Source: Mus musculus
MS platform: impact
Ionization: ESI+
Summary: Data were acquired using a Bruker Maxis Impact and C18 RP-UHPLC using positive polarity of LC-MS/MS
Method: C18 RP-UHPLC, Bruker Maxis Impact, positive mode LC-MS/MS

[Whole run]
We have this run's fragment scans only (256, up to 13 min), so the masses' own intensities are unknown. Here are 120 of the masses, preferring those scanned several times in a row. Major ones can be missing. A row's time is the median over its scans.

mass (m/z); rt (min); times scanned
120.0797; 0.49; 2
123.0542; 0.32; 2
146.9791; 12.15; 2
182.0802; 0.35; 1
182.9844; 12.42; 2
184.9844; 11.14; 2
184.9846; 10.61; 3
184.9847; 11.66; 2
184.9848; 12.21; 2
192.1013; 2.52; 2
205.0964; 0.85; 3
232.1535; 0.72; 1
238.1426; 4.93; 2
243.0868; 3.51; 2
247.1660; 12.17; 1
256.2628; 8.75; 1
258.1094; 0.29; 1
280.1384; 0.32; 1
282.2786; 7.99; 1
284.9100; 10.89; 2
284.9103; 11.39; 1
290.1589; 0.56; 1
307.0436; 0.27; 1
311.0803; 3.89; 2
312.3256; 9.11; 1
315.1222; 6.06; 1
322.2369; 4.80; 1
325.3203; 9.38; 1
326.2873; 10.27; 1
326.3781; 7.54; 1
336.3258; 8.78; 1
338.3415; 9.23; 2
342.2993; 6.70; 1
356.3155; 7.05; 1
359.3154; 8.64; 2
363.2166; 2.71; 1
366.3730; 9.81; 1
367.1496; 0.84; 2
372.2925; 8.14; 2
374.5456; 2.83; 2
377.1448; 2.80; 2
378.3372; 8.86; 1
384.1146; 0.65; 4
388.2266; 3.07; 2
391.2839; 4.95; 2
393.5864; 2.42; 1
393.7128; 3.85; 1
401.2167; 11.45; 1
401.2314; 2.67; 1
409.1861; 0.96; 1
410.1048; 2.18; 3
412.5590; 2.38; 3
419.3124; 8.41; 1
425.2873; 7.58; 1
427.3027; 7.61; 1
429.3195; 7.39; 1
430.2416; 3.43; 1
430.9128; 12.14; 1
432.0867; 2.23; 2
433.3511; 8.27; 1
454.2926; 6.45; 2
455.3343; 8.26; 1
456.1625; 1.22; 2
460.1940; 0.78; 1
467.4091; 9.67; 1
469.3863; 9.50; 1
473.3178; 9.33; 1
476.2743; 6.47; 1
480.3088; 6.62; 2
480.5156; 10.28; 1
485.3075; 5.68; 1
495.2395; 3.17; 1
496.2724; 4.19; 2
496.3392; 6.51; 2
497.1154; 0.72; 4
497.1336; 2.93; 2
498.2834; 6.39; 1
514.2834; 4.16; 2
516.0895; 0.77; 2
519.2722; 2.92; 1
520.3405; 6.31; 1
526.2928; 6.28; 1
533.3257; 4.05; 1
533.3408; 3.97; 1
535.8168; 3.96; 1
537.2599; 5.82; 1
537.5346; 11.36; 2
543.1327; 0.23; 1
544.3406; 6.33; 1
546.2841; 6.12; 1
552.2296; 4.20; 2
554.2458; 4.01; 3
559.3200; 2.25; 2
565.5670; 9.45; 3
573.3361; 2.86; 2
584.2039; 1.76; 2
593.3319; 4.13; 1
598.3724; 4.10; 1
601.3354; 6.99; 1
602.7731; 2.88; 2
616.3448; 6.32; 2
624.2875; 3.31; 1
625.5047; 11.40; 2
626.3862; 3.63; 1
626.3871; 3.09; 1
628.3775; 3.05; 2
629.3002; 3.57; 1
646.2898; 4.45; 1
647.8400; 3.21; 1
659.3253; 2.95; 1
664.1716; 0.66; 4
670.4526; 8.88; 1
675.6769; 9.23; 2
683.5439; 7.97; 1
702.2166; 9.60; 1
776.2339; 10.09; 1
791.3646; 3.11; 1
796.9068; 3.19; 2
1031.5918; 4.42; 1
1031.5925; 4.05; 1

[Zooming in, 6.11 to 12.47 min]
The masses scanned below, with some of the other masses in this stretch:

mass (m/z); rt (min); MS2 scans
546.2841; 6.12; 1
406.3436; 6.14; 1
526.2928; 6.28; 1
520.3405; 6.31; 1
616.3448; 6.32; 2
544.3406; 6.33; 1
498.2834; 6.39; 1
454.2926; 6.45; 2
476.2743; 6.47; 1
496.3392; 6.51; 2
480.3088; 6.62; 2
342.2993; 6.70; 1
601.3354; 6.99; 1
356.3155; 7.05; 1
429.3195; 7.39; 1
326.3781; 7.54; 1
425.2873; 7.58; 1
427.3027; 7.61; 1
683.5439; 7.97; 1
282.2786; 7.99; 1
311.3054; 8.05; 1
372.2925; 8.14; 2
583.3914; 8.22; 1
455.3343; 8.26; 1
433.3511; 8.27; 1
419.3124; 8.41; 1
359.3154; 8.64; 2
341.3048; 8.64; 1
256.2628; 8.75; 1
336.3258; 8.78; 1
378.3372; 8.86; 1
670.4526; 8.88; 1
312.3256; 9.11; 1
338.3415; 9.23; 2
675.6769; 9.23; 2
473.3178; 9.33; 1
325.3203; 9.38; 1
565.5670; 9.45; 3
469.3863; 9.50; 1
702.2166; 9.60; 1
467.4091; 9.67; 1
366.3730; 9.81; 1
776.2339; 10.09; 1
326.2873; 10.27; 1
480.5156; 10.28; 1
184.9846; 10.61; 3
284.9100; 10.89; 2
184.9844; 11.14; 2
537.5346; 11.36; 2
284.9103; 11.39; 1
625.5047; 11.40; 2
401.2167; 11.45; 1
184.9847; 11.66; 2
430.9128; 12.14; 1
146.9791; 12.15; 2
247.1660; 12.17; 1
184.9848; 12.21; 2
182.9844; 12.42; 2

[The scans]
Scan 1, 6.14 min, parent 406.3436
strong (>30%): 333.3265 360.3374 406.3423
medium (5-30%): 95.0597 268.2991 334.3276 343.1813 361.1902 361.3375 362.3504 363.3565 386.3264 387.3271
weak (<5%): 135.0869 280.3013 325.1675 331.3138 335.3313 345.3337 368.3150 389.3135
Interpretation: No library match. Tentative formulas, best first: C22H49NO3P+ 0.13. Neutral losses: CO2 to 362.3504, CH2O2 to 360.3374. Small ions: 95.0597 C5H7N2+.

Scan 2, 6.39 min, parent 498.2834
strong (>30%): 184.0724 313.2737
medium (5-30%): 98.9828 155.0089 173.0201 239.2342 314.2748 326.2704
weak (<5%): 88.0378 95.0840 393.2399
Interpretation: Likely the lipid LPS 16:0 (C22H44NO9P, [M+H]+). Estimated probability 0.75.
Fragment ions:
- 98.9828: H4O4P+
- 155.0089: C3H8O5P+
- 173.0201: C3H10O6P+
- 184.0724: C5H15NO4P+
- 239.2342: C16H31O+
- 313.2737: C19H37O3+ (loss of C3H8NO6P)

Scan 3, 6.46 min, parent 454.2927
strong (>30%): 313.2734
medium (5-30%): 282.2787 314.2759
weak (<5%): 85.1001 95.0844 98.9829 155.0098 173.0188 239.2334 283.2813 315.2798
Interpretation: [M+H]+ of LPE 16:0, C21H44NO7P (rule-based lipid annotation).
Fragment ions:
- 282.2787: C18H36NO+ (loss of C3H9O6P)
- 313.2734: C19H37O3+ (loss of C2H8NO4P)

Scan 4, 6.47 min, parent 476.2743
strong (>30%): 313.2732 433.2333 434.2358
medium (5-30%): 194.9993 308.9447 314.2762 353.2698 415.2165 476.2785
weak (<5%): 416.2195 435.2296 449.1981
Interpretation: Comes out with scan 3, and together they fit one molecule, C21H44NO7P, as [M+H]+ there and [M+Na]+ here. So this ion is probably C21H44NNaO7P+.

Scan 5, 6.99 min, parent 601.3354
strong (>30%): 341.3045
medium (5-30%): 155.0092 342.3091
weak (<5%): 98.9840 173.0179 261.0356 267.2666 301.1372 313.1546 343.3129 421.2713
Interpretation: Likely the lipid LPI 18:0 (C27H53O12P, [M+H]+). Estimated probability 0.78.
Fragment ions:
- 155.0092: C3H8O5P+
- 341.3045: C21H41O3+

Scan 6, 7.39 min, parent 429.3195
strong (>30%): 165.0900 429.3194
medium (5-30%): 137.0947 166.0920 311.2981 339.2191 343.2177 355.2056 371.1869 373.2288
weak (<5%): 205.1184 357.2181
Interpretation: Tentative composition C24H45O6+. A better scan would help confirm this. Estimated probability 0.69.
Fragment ions:
- 137.0947: C9H13O+
- 165.0900: C10H13O2+
- 429.3194: C24H45O6+ (precursor)

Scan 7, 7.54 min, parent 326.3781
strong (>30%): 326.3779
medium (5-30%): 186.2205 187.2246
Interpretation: Didecyl-dimethylammonium, CCCCCCCCCC[N+](C)(C)CCCCCCCCCC or a close isomer (C22H48N, [M]+). Estimated probability 0.96.
Fragment ions:
- 186.2205: C12H28N+ (loss of C10H20)
- 326.3779: C22H48N+ (precursor)

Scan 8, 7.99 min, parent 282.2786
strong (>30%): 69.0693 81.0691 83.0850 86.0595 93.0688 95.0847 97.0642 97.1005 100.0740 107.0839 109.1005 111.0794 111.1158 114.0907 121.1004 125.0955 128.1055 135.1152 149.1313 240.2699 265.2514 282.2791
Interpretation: A weak lead: FA 18:1 amide, C18H35NO, [M+H]+. Estimated probability 0.51.
Fragment ions:
- 69.0693: C5H9+
- 81.0691: C6H9+
- 83.0850: C6H11+ (loss of C12H25NO)
- 86.0595: C4H8NO+ (loss of C14H28)
- 93.0688: C7H9+
- 95.0847: C7H11+ (loss of C11H25NO)
- 97.0642: C6H9O+ (loss of C12H27N)
- 97.1005: C7H13+ (loss of C11H23NO)
- 107.0839: C8H11+
- 109.1005: C8H13+ (loss of C10H23NO)
- 111.0794: C7H11O+ (loss of C11H25N)
- 111.1158: C8H15+ (loss of C10H21NO)
- 114.0907: C6H12NO+ (loss of C12H24)
- 121.1004: C9H13+
- 125.0955: C8H13O+ (loss of C10H23N)
- 128.1055: C7H14NO+ (loss of C11H22)
- 135.1152: C10H15+
- 149.1313: C11H17+
- 265.2514: C18H33O+ (loss of NH3)
- 282.2791: C18H36NO+ (precursor)

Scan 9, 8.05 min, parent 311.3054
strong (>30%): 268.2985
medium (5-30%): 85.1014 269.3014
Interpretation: Ion formula C19H39N2O+; adduct and structure open. Estimated probability 0.99.
Fragment ions:
- 85.1014: C6H13+
- 268.2985: C18H38N+ (loss of HNCO)

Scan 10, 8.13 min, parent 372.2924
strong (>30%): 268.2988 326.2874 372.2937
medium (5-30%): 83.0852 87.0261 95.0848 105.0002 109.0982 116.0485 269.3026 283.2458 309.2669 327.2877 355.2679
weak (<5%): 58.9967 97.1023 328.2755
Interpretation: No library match. Tentative formulas, best first: C21H42NO2S+ 0.90. Top candidate: [M+H]+ of C21H41NO2S. If C21H42NO2S+: fragments: 326.2874 C20H40NS+, 268.2988 C18H38N+, 105.0002 C3H5O2S+, 95.0848 C7H11+, 87.0261 C4H7S+, 83.0852 C6H11+.

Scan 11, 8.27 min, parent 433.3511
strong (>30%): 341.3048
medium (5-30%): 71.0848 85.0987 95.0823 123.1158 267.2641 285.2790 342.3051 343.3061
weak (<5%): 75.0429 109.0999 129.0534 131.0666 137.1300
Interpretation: Likely formula C24H48O6 ([M+H]+, ion C24H49O6+). A better scan would help confirm this. Estimated probability 0.78.
Ranked candidates for C24H48O6 [M+H]+:
- 3-(2,3-Dihydroxypropoxy)-2-hydroxypropyl stearate, CCCCCCCCCCCCCCCCCC(=O)OCC(O)COCC(O)CO 38%
- CCCCCCCCCCCCCCCCCC(=O)OC(CO)COCC(O)CO 5%
- CC(C)CCCCCCCCCCCCCCC(=O)OCC(O)COCC(O)CO 4%
- not listed 53%
Fragment ions:
- 71.0848: C5H11+
- 75.0429: C3H7O2+
- 123.1158: C9H15+
- 341.3048: C21H41O3+ (loss of C3H8O3)

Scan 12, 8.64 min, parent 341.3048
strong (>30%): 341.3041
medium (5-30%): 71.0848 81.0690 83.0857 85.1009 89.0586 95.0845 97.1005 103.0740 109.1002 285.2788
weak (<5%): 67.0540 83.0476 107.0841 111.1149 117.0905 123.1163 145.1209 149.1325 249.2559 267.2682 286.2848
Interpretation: Likely the lipid MG 18:0 (C21H42O4, [M+H-H2O]+). Estimated probability 0.71.
Fragment ions:
- 67.0540: C5H7+
- 71.0848: C5H11+
- 81.0690: C6H9+
- 83.0857: C6H11+
- 85.1009: C6H13+
- 95.0845: C7H11+
- 97.1005: C7H13+
- 103.0740: C5H11O2+
- 107.0841: C8H11+
- 109.1002: C8H13+
- 117.0905: C6H13O2+
- 123.1163: C9H15+
- 145.1209: C8H17O2+ (loss of C13H24O)
- 149.1325: C11H17+
- 249.2559: C18H33+ (loss of C3H8O3)
- 267.2682: C18H35O+ (loss of C3H6O2)
- 341.3041: C21H41O3+ (precursor)

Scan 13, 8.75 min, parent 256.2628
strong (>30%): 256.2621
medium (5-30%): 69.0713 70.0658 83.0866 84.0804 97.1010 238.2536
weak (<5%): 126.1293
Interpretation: Ion formula C16H34NO+; adduct and structure open. A better scan would help confirm this.

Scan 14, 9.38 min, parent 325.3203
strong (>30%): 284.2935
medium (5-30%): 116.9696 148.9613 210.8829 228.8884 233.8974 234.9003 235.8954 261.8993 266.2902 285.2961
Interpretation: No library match. Tentative formulas, best first: C20H41N2O+ 0.08.

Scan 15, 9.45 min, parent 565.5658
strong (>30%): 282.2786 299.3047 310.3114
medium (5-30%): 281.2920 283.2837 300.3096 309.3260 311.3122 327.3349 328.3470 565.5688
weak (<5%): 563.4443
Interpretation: Likely N-[2-(hexadecanoylamino)ethyl]octadecanamide, CCCCCCCCCCCCCCCCCC(=O)NCCNC(=O)CCCCCCCCCCCCCCC or a close isomer (C36H72N2O2, [M+H]+). Estimated probability 0.73.
Fragment ions:
- 281.2920: C18H37N2+
- 282.2786: C18H36NO+
- 299.3047: C18H39N2O+
- 309.3260: C20H41N2+
- 327.3349: C20H43N2O+
- 565.5688: C36H73N2O2+ (precursor)

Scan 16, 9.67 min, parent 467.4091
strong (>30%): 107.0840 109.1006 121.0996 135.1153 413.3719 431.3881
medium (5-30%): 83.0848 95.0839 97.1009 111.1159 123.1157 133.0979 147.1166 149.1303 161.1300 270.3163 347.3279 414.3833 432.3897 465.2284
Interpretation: Tentative composition C29H55O4+. Estimated probability 0.79.
Fragment ions:
- 83.0848: C6H11+
- 97.1009: C7H13+
- 107.0840: C8H11+
- 109.1006: C8H13+
- 111.1159: C8H15+
- 121.0996: C9H13+
- 123.1157: C9H15+
- 135.1153: C10H15+
- 147.1166: C11H15+
- 347.3279: C24H43O+ (loss of C5H12O3)
- 414.3833: C29H50O+•
- 431.3881: C29H51O2+ (loss of 2 H2O)

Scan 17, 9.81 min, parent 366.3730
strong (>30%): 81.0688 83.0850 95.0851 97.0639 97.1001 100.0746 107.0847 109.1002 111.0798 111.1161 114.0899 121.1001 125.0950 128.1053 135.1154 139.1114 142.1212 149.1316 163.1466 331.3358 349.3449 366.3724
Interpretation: A weak lead: FA 24:1 amide, C24H47NO, [M+H]+. Estimated probability 0.54.
Fragment ions:
- 81.0688: C6H9+
- 83.0850: C6H11+
- 95.0851: C7H11+
- 97.0639: C6H9O+
- 97.1001: C7H13+
- 100.0746: C5H10NO+
- 107.0847: C8H11+
- 109.1002: C8H13+
- 111.0798: C7H11O+
- 111.1161: C8H15+
- 114.0899: C6H12NO+
- 121.1001: C9H13+
- 125.0950: C8H13O+
- 128.1053: C7H14NO+
- 135.1154: C10H15+
- 139.1114: C9H15O+
- 142.1212: C8H16NO+
- 149.1316: C11H17+
- 163.1466: C12H19+
- 331.3358: C24H43+ (loss of H2O + NH3)
- 349.3449: C24H45O+ (loss of NH3)
- 366.3724: C24H48NO+ (precursor)

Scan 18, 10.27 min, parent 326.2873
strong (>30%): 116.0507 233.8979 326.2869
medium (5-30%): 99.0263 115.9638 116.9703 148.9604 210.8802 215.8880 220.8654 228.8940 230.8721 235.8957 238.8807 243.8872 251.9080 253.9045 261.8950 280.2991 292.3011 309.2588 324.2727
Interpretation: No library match. Formula: undetermined. Neutral losses: NH3 to 309.2588.

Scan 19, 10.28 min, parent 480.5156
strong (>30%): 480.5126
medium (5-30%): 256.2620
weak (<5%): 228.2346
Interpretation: Tentative composition C32H66NO+. Estimated probability 0.83.
Ranked candidates for C32H65NO [M+H]+:
- N-octadecyltetradecanamide, CCCCCCCCCCCCCCCCCCNC(=O)CCCCCCCCCCCCC 21%
- N-hexadecylhexadecanamide, CCCCCCCCCCCCCCCCNC(=O)CCCCCCCCCCCCCCC 9%
- not listed 70%
Fragment ions:
- 256.2620: C16H34NO+
- 480.5126: C32H66NO+ (precursor)

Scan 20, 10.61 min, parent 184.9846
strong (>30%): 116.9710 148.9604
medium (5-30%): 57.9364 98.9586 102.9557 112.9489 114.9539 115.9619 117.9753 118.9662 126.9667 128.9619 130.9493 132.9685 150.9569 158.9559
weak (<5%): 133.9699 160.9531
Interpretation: Likely inorganic or metal-containing ion. Estimated probability 0.80.

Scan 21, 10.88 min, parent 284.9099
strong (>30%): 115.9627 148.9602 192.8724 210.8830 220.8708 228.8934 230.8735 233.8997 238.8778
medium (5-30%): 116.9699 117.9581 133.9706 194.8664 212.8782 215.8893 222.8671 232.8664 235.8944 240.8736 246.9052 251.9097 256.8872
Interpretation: Likely inorganic or metal-containing ion. Estimated probability 0.80.

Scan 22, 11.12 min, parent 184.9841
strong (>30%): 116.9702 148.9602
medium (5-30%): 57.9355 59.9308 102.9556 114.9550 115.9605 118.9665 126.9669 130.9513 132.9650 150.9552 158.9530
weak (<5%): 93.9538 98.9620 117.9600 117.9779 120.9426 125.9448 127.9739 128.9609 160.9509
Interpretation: Likely inorganic or metal-containing ion. Estimated probability 0.80.

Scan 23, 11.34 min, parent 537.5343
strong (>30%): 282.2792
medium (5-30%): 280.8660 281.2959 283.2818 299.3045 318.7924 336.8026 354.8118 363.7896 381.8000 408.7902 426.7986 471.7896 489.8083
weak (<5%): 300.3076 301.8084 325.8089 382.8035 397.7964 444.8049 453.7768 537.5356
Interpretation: Ion formula C34H69N2O2+; adduct and structure open. A better scan would help confirm this.

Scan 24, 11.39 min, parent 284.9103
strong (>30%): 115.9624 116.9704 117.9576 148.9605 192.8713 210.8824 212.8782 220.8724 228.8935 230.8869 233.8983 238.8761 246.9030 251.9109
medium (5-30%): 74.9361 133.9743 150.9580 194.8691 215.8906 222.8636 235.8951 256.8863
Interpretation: Likely inorganic or metal-containing ion. Estimated probability 0.80.

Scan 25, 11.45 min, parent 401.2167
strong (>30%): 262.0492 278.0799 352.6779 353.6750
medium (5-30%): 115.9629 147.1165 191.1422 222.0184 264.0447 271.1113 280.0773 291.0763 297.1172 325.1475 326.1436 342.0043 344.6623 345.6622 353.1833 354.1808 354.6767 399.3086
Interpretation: Likely metal adduct ion. Estimated probability 0.53.

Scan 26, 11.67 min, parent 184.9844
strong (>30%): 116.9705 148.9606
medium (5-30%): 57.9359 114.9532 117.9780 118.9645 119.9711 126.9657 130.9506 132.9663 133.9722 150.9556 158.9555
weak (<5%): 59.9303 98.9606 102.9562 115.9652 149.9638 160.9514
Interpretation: Likely inorganic or metal-containing ion. Estimated probability 0.80.

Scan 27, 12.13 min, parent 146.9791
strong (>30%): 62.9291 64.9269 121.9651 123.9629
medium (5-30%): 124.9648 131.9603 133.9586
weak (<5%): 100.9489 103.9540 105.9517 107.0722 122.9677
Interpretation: Likely inorganic or metal-containing ion. Estimated probability 0.80.

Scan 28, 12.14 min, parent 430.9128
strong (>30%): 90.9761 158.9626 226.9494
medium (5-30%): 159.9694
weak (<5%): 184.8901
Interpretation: Likely salt cluster ion. Estimated probability 0.80.

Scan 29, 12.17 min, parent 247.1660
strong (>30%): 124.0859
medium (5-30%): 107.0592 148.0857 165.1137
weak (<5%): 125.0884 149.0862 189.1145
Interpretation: Tentative composition C12H19N6+. Estimated probability 0.74.
Fragment ions:
- 107.0592: C6H7N2+ (loss of C6H12N4)
- 124.0859: C6H10N3+ (loss of C6H9N3)
- 148.0857: C8H10N3+ (loss of C4H9N3)

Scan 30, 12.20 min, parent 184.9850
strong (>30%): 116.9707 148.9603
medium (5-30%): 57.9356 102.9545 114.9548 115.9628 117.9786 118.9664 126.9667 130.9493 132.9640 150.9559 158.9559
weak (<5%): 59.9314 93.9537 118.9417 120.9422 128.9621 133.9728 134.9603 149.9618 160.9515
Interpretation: Likely inorganic or metal-containing ion. Estimated probability 0.80.

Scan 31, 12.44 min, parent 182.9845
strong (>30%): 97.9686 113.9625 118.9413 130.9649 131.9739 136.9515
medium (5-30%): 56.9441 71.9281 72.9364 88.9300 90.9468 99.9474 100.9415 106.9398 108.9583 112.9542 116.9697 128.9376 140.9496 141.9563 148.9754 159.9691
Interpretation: Likely inorganic or metal-containing ion. Estimated probability 0.80.

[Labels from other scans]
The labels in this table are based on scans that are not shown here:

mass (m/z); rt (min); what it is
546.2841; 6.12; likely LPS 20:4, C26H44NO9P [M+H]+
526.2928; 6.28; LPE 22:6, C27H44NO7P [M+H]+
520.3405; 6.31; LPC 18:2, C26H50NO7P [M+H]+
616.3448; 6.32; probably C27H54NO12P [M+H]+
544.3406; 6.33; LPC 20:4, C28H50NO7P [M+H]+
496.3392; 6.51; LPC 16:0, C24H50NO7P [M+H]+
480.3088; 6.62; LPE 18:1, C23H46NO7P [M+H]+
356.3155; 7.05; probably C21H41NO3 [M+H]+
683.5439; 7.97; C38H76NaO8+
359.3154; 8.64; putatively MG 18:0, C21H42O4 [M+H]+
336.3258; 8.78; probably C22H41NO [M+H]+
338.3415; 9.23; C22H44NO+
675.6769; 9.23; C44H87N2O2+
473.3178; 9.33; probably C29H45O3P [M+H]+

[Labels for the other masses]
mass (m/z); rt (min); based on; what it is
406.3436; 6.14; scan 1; unknown
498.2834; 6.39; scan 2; likely LPS 16:0, C22H44NO9P [M+H]+
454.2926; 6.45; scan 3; LPE 16:0, C21H44NO7P [M+H]+
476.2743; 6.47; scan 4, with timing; probably [M+Na]+ of the molecule that gives 454.2926 (LPE 16:0)
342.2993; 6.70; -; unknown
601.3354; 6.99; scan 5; likely LPI 18:0, C27H53O12P [M+H]+
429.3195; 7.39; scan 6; tentatively C24H45O6+
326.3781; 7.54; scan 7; Didecyl-dimethylammonium or an isomer, C22H48N [M]+, usually a lab contaminant
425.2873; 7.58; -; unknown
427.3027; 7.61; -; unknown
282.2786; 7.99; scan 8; tentatively FA 18:1 amide, C18H35NO [M+H]+, usually a lab contaminant
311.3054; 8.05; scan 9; C19H39N2O+
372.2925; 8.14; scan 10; unknown
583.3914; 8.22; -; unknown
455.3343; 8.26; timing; probably [M+Na]+ of the molecule that gives 433.3511 (C24H48O6)
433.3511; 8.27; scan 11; probably C24H48O6 [M+H]+
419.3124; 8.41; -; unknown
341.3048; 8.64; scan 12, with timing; probably [M+H-H2O]+ of the molecule that gives 359.3154 (putatively MG 18:0)
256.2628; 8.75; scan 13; probably C16H34NO+
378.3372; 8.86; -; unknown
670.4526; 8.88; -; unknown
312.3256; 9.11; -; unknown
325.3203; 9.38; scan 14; unknown
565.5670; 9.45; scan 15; likely N-[2-(hexadecanoylamino)ethyl]octadecanamide or an isomer, C36H72N2O2 [M+H]+, usually a lab contaminant
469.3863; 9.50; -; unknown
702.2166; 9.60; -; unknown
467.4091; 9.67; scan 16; tentatively C29H55O4+
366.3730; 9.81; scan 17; tentatively FA 24:1 amide, C24H47NO [M+H]+, usually a lab contaminant
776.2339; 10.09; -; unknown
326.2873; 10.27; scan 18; unknown
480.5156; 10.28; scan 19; tentatively C32H66NO+
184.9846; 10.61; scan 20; probably an inorganic or metal-containing ion
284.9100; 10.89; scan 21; probably an inorganic or metal-containing ion
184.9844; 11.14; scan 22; probably an inorganic or metal-containing ion
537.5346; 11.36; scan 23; probably C34H69N2O2+
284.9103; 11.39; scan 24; probably an inorganic or metal-containing ion
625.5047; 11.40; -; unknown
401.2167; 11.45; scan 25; probably a metal adduct ion
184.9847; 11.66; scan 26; probably an inorganic or metal-containing ion
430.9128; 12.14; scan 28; probably a salt cluster ion
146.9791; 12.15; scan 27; probably an inorganic or metal-containing ion
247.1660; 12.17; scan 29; tentatively C12H19N6+
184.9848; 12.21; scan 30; probably an inorganic or metal-containing ion
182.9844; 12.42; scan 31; probably an inorganic or metal-containing ion

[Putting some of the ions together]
- At 6.45 min, 2 masses probably come from one molecule, LPE 16:0 (C21H44NO7P): 454.2926 [M+H]+ and 476.2743 [M+Na]+.
- At 8.27 min, 2 masses probably come from one molecule, C24H48O6: 433.3511 [M+H]+ and 455.3343 [M+Na]+.
- At 8.64 min, 2 masses probably come from one molecule, putatively MG 18:0 (C21H42O4): 359.3154 [M+H]+ and 341.3048 [M+H-H2O]+.